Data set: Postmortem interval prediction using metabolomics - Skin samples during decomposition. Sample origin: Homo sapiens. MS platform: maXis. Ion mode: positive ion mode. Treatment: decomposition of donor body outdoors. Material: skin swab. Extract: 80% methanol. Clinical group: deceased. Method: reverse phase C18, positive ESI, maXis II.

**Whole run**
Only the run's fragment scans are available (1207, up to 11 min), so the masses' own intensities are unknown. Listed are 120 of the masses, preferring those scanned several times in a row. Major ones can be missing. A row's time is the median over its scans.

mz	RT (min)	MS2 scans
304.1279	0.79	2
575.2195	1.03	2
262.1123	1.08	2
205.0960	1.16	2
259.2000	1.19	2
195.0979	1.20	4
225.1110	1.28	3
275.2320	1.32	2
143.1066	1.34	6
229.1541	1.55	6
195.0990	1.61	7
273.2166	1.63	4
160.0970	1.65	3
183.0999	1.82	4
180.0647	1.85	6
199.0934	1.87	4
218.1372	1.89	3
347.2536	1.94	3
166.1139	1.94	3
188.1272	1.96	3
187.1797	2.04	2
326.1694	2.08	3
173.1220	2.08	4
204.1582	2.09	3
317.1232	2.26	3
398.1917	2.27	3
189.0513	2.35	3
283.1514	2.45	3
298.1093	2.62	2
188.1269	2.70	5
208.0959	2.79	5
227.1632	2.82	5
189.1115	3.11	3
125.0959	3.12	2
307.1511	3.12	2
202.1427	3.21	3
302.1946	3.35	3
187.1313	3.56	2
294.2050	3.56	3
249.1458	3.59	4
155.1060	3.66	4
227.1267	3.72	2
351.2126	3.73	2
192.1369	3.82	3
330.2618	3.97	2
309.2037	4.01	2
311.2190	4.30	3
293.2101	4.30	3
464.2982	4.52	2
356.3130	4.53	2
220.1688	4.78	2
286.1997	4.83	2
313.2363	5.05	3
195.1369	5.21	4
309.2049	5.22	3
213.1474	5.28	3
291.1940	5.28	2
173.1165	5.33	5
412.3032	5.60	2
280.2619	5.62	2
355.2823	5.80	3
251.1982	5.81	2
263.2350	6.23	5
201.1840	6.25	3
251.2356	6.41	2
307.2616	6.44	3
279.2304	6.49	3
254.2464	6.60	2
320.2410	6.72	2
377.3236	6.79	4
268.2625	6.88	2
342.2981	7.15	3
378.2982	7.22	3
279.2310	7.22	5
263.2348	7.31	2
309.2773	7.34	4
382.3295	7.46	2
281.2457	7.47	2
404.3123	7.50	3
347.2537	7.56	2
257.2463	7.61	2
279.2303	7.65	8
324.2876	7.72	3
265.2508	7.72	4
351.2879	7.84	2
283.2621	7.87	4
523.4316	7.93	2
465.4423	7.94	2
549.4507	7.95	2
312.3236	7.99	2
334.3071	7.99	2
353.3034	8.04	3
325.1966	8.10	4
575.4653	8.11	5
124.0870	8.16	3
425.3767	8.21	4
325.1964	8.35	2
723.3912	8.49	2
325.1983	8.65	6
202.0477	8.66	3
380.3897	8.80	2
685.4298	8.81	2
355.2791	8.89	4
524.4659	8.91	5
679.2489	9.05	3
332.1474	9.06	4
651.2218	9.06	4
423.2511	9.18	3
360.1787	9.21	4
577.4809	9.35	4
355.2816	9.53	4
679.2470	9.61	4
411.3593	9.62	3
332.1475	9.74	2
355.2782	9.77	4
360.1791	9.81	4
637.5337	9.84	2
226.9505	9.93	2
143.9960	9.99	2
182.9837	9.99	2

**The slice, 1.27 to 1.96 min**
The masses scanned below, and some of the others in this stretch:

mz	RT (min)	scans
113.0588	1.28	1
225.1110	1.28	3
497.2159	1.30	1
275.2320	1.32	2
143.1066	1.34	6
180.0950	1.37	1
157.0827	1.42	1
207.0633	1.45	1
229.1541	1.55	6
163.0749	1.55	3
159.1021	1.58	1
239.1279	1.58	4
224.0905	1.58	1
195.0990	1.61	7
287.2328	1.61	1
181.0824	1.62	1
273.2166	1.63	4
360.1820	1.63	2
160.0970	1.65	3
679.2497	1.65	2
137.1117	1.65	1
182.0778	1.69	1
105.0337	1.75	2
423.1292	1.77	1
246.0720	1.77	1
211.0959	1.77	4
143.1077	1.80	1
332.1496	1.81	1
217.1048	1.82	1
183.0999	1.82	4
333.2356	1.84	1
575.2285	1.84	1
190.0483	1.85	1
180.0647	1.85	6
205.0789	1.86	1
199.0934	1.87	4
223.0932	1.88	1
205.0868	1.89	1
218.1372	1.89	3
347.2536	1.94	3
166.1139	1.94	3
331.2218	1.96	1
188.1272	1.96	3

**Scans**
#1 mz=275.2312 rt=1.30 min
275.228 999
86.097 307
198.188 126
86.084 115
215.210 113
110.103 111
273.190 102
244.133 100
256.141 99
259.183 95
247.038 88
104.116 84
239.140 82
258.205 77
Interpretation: Mass differences fit NH3 to 258.205, C2H4O2 to 215.210. Small ions: 86.097 C5H12N+. Often a marker: 86.097 (leucine or isoleucine immonium); isomers are possible. Ranked ion formulas (unconfirmed): C14H31N2O3+, score 0.35.

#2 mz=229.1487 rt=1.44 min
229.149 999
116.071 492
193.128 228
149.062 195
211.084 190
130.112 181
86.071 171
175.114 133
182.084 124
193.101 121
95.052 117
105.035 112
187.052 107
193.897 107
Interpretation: Mass differences fit 2 H2O to 193.128.

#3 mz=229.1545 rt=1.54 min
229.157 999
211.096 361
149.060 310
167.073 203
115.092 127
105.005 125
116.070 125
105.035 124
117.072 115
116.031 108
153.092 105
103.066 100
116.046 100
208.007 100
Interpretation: Tentative composition C11H21N2O3+. This scan alone may not settle the call.

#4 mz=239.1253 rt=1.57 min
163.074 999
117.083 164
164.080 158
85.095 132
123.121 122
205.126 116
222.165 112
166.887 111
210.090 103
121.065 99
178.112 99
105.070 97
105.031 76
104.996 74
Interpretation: Ion C13H19O4+, likely [M+H]+ of C13H18O4; structure open. Estimated probability 0.93. Likely class: Benzene and substituted derivatives. This scan alone may not settle the call.
Possible structures for C13H18O4 [M+H]+ (probability): 0.17 1-(2-hydroxypropoxy)propan-2-yl benzoate, CC(O)COCC(C)OC(=O)c1ccccc1; 0.08 1-(1-hydroxypropan-2-yloxy)propan-2-yl benzoate, CC(CO)OCC(C)OC(=O)c1ccccc1; 0.08 2-(2-hydroxypropoxy)propyl benzoate, CC(O)COC(C)COC(=O)c1ccccc1; 0.05 3-(3-hydroxypropoxy)propyl benzoate, O=C(OCCCOCCCO)c1ccccc1; 0.04 2-(1-hydroxypropan-2-yloxy)propyl benzoate, CC(CO)OC(C)COC(=O)c1ccccc1; 0.58 not listed

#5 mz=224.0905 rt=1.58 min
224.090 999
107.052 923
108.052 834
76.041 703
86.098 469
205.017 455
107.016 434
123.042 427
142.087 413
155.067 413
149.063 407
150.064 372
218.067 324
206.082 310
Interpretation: Mass differences fit H2O to 206.082. Tentative composition C11H14NO4+. This scan alone may not settle the call. Much of the strong signal is not assigned to this ion.

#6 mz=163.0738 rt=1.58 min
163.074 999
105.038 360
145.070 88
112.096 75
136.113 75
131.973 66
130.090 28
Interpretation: Ion formula C10H11O2+; adduct and structure open. This scan alone may not settle the call.

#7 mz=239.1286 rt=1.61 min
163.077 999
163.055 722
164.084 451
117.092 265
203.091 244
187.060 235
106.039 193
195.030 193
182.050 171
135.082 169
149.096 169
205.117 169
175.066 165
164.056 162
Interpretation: Ion formula C13H19O4+; adduct and structure open. This scan alone may not settle the call.

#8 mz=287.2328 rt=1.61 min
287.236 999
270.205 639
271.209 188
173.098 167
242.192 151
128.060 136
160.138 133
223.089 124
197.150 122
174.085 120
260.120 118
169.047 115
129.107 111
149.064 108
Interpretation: Ranked ion formulas (unconfirmed): C15H31N2O3+, score 0.53. Top candidate: [M+H]+ of C15H30N2O3.

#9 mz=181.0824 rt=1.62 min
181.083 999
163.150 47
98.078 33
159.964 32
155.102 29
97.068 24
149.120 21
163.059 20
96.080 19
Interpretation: Ion formula C8H14NaO3+; adduct and structure open. Another ion of the same compound would help confirm this.

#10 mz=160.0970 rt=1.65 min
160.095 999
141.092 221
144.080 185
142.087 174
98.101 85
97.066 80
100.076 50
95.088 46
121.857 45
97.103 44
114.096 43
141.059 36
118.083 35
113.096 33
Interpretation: Mass differences fit H2O to 142.087, C2H4O2 to 100.076. Small ions: 97.066 C6H9O+.

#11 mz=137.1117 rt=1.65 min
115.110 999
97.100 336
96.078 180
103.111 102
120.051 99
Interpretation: Unassigned.

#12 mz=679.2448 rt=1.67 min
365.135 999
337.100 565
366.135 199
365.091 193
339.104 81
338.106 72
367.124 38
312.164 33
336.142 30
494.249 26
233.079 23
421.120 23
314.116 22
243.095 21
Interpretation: Tentative composition C35H35N8O5S+. This scan alone may not settle the call. Estimated probability 0.73.
Possible structures for C35H34N8O5S [M+H]+ (probability): 0.19 [C-]#[N+]C(=Cc1cc2c(s1)-c1ccc(N(C)CCOC(=O)NCc3ccc(COc4nc(N)nc5nc[nH]c45)cc3)cc1C2(C)C)C(=O)OC; 0.09 COC(=O)C(C#N)=Cc1cc2c(s1)-c1ccc(N(C)CCOC(=O)NCc3ccc(COc4nc(N)nc5nc[nH]c45)cc3)cc1C2(C)C; 0.72 not listed

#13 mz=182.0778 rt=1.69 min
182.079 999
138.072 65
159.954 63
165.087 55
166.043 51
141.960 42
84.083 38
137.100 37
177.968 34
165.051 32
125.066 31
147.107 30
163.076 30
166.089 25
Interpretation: Mass differences fit NH3 to 165.051. Tentative composition C7H13NNaO3+. Another ion of the same compound would help confirm this.

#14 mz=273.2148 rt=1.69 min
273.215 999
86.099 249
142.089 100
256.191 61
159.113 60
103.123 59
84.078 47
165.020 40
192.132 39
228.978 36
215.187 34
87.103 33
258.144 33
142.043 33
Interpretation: Mass differences fit NH3 to 256.191. Tentative composition C14H29N2O3+.

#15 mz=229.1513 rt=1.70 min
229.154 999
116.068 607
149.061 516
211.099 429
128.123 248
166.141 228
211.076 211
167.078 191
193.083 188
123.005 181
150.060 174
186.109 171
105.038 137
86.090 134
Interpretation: Tentative composition C11H21N2O3+. This scan alone may not settle the call. Much of the strong signal is not assigned to this ion.

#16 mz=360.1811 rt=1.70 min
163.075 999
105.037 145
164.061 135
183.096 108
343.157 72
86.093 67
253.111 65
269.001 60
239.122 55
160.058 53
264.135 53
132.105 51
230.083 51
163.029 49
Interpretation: Tentative composition C20H26NO5+. This scan alone may not settle the call. Estimated probability 0.87.

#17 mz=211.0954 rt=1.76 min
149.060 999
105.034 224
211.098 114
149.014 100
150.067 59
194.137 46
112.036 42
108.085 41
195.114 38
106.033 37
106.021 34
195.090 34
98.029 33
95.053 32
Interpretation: Likely 2-(2-Hydroxyethoxy)ethyl benzoate, O=C(OCCOCCO)c1ccccc1 (C11H14O4, [M+H]+). This scan alone may not settle the call. Estimated probability 0.76.
Possible structures for C11H14O4 [M+H]+ (probability): 0.76 2-(2-Hydroxyethoxy)ethyl benzoate, O=C(OCCOCCO)c1ccccc1; 0.24 not listed

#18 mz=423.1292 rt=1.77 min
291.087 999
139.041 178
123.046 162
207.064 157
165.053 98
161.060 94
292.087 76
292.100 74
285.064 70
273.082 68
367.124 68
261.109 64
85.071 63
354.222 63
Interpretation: Mass differences fit C5H8O4 to 291.087. Tentatively Oc1ccc(C2Oc3cc(OC4OCC(O)C(O)C4O)cc(O)c3CC2O)cc1O or a related isomer (C20H22O10, [M+H]+). Estimated probability 0.65. Likely class: Flavonoids.
Possible structures for C20H22O10 [M+H]+ (probability): 0.21 Oc1ccc(C2Oc3cc(OC4OCC(O)C(O)C4O)cc(O)c3CC2O)cc1O; 0.15 OCC1OC(Oc2cc(O)c3c(c2)OC(c2ccc(O)c(O)c2)C(O)C3)C(O)C1O; 0.64 not listed

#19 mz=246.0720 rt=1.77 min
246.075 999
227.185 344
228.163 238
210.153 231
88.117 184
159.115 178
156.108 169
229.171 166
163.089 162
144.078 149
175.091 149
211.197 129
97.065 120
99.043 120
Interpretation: Tentative composition C11H13NNaO4+. Another ion of the same compound would help confirm this.

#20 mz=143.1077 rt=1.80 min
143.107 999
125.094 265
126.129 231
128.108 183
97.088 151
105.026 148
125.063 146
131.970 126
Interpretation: Tentative composition C8H15O2+. This scan alone may not settle the call.

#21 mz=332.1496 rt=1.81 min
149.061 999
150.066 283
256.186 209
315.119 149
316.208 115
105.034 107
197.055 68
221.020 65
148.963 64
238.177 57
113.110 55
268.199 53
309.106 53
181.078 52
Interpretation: Tentative composition C18H22NO5+. Estimated probability 0.60.

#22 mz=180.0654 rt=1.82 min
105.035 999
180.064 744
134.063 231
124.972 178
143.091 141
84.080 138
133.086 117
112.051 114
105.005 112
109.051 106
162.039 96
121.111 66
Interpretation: Mass differences fit C2H5NO2 to 105.035. Tentatively Hippuric acid, O=C(O)CNC(=O)c1ccccc1 (C9H9NO3, [M+H]+). Estimated probability 0.53.
Possible structures for C9H9NO3 [M+H]+ (probability): 0.53 Hippuric acid, O=C(O)CNC(=O)c1ccccc1; 0.47 not listed

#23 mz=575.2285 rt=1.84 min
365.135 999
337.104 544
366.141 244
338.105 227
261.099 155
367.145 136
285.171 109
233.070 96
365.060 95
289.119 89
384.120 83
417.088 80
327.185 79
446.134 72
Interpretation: Tentative composition C31H36NaO9+. This scan alone may not settle the call. Estimated probability 0.64.

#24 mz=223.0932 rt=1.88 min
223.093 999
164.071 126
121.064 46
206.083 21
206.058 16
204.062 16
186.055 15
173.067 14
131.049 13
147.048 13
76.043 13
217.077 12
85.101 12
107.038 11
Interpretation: Small ions: 85.101 C6H13+.

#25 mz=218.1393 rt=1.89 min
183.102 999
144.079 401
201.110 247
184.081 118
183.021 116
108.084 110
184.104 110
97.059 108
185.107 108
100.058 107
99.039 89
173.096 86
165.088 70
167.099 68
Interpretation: Mass differences fit H2O + NH3 to 183.102. Tentative composition C10H20NO4+.

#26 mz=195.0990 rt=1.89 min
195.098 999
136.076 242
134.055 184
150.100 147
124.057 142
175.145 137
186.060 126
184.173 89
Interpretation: Tentative composition C9H16NaO3+. This scan alone may not settle the call.

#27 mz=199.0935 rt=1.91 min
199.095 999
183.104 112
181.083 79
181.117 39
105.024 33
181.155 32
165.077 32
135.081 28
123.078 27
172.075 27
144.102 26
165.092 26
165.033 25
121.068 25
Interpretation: Mass differences fit H2O to 181.083.

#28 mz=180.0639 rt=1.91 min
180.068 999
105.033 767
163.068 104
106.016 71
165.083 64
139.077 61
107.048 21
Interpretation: Mass differences fit C2H5NO2 to 105.033. Ion formula C9H10NO3+; adduct and structure open. This scan alone may not settle the call. Estimated probability 0.98.

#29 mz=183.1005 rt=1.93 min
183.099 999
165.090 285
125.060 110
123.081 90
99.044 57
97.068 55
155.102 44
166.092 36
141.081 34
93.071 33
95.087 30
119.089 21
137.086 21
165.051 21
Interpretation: Mass differences fit H2O to 165.090, C2H4O2 to 123.081. Ranked ion formulas (unconfirmed): C10H15O3+, score 0.92. Top candidate: [M+H]+ of C10H14O3.

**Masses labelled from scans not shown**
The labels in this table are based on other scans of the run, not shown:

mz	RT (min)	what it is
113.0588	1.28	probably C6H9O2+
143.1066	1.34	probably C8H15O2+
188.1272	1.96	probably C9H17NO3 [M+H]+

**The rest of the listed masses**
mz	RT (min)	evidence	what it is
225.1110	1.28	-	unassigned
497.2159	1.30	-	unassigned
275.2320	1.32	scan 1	unassigned
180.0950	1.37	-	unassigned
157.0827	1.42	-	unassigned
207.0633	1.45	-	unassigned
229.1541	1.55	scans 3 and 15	tentatively C11H21N2O3+
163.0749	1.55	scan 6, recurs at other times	probably C10H11O2+ (perhaps background, or a peak's tail)
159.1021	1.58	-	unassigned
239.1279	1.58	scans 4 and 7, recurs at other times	probably C13H18O4 [M+H]+ (perhaps background, or a peak's tail)
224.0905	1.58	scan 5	tentatively C11H14NO4+ (the spectrum may be mixed)
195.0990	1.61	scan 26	tentatively C9H16NaO3+
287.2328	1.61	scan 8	unassigned
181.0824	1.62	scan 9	probably C8H14NaO3+
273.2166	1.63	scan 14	tentatively C14H29N2O3+
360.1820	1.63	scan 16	tentatively C20H26NO5+
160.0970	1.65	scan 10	unassigned
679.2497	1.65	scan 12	tentatively C35H35N8O5S+
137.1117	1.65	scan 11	unassigned
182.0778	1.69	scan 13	tentatively C7H13NNaO3+
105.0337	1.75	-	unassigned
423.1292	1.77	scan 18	tentatively Oc1ccc(C2Oc3cc(OC4OCC(O)C(O)C4O)cc(O)c3CC2O)cc1O or an isomer, C20H22O10 [M+H]+
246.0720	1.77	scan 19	tentatively C11H13NNaO4+
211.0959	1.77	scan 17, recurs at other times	likely 2-(2-Hydroxyethoxy)ethyl benzoate, C11H14O4 [M+H]+, usually a lab contaminant (perhaps background, or a peak's tail)
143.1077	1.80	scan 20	tentatively C8H15O2+
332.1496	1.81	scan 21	tentatively C18H22NO5+
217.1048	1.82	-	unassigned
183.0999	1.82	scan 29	unassigned
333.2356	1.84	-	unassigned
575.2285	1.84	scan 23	tentatively C31H36NaO9+
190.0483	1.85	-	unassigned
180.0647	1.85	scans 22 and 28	tentatively Hippuric acid, C9H9NO3 [M+H]+
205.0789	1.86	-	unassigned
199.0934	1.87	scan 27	unassigned
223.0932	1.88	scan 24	unassigned
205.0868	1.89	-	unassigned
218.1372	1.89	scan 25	tentatively C10H20NO4+
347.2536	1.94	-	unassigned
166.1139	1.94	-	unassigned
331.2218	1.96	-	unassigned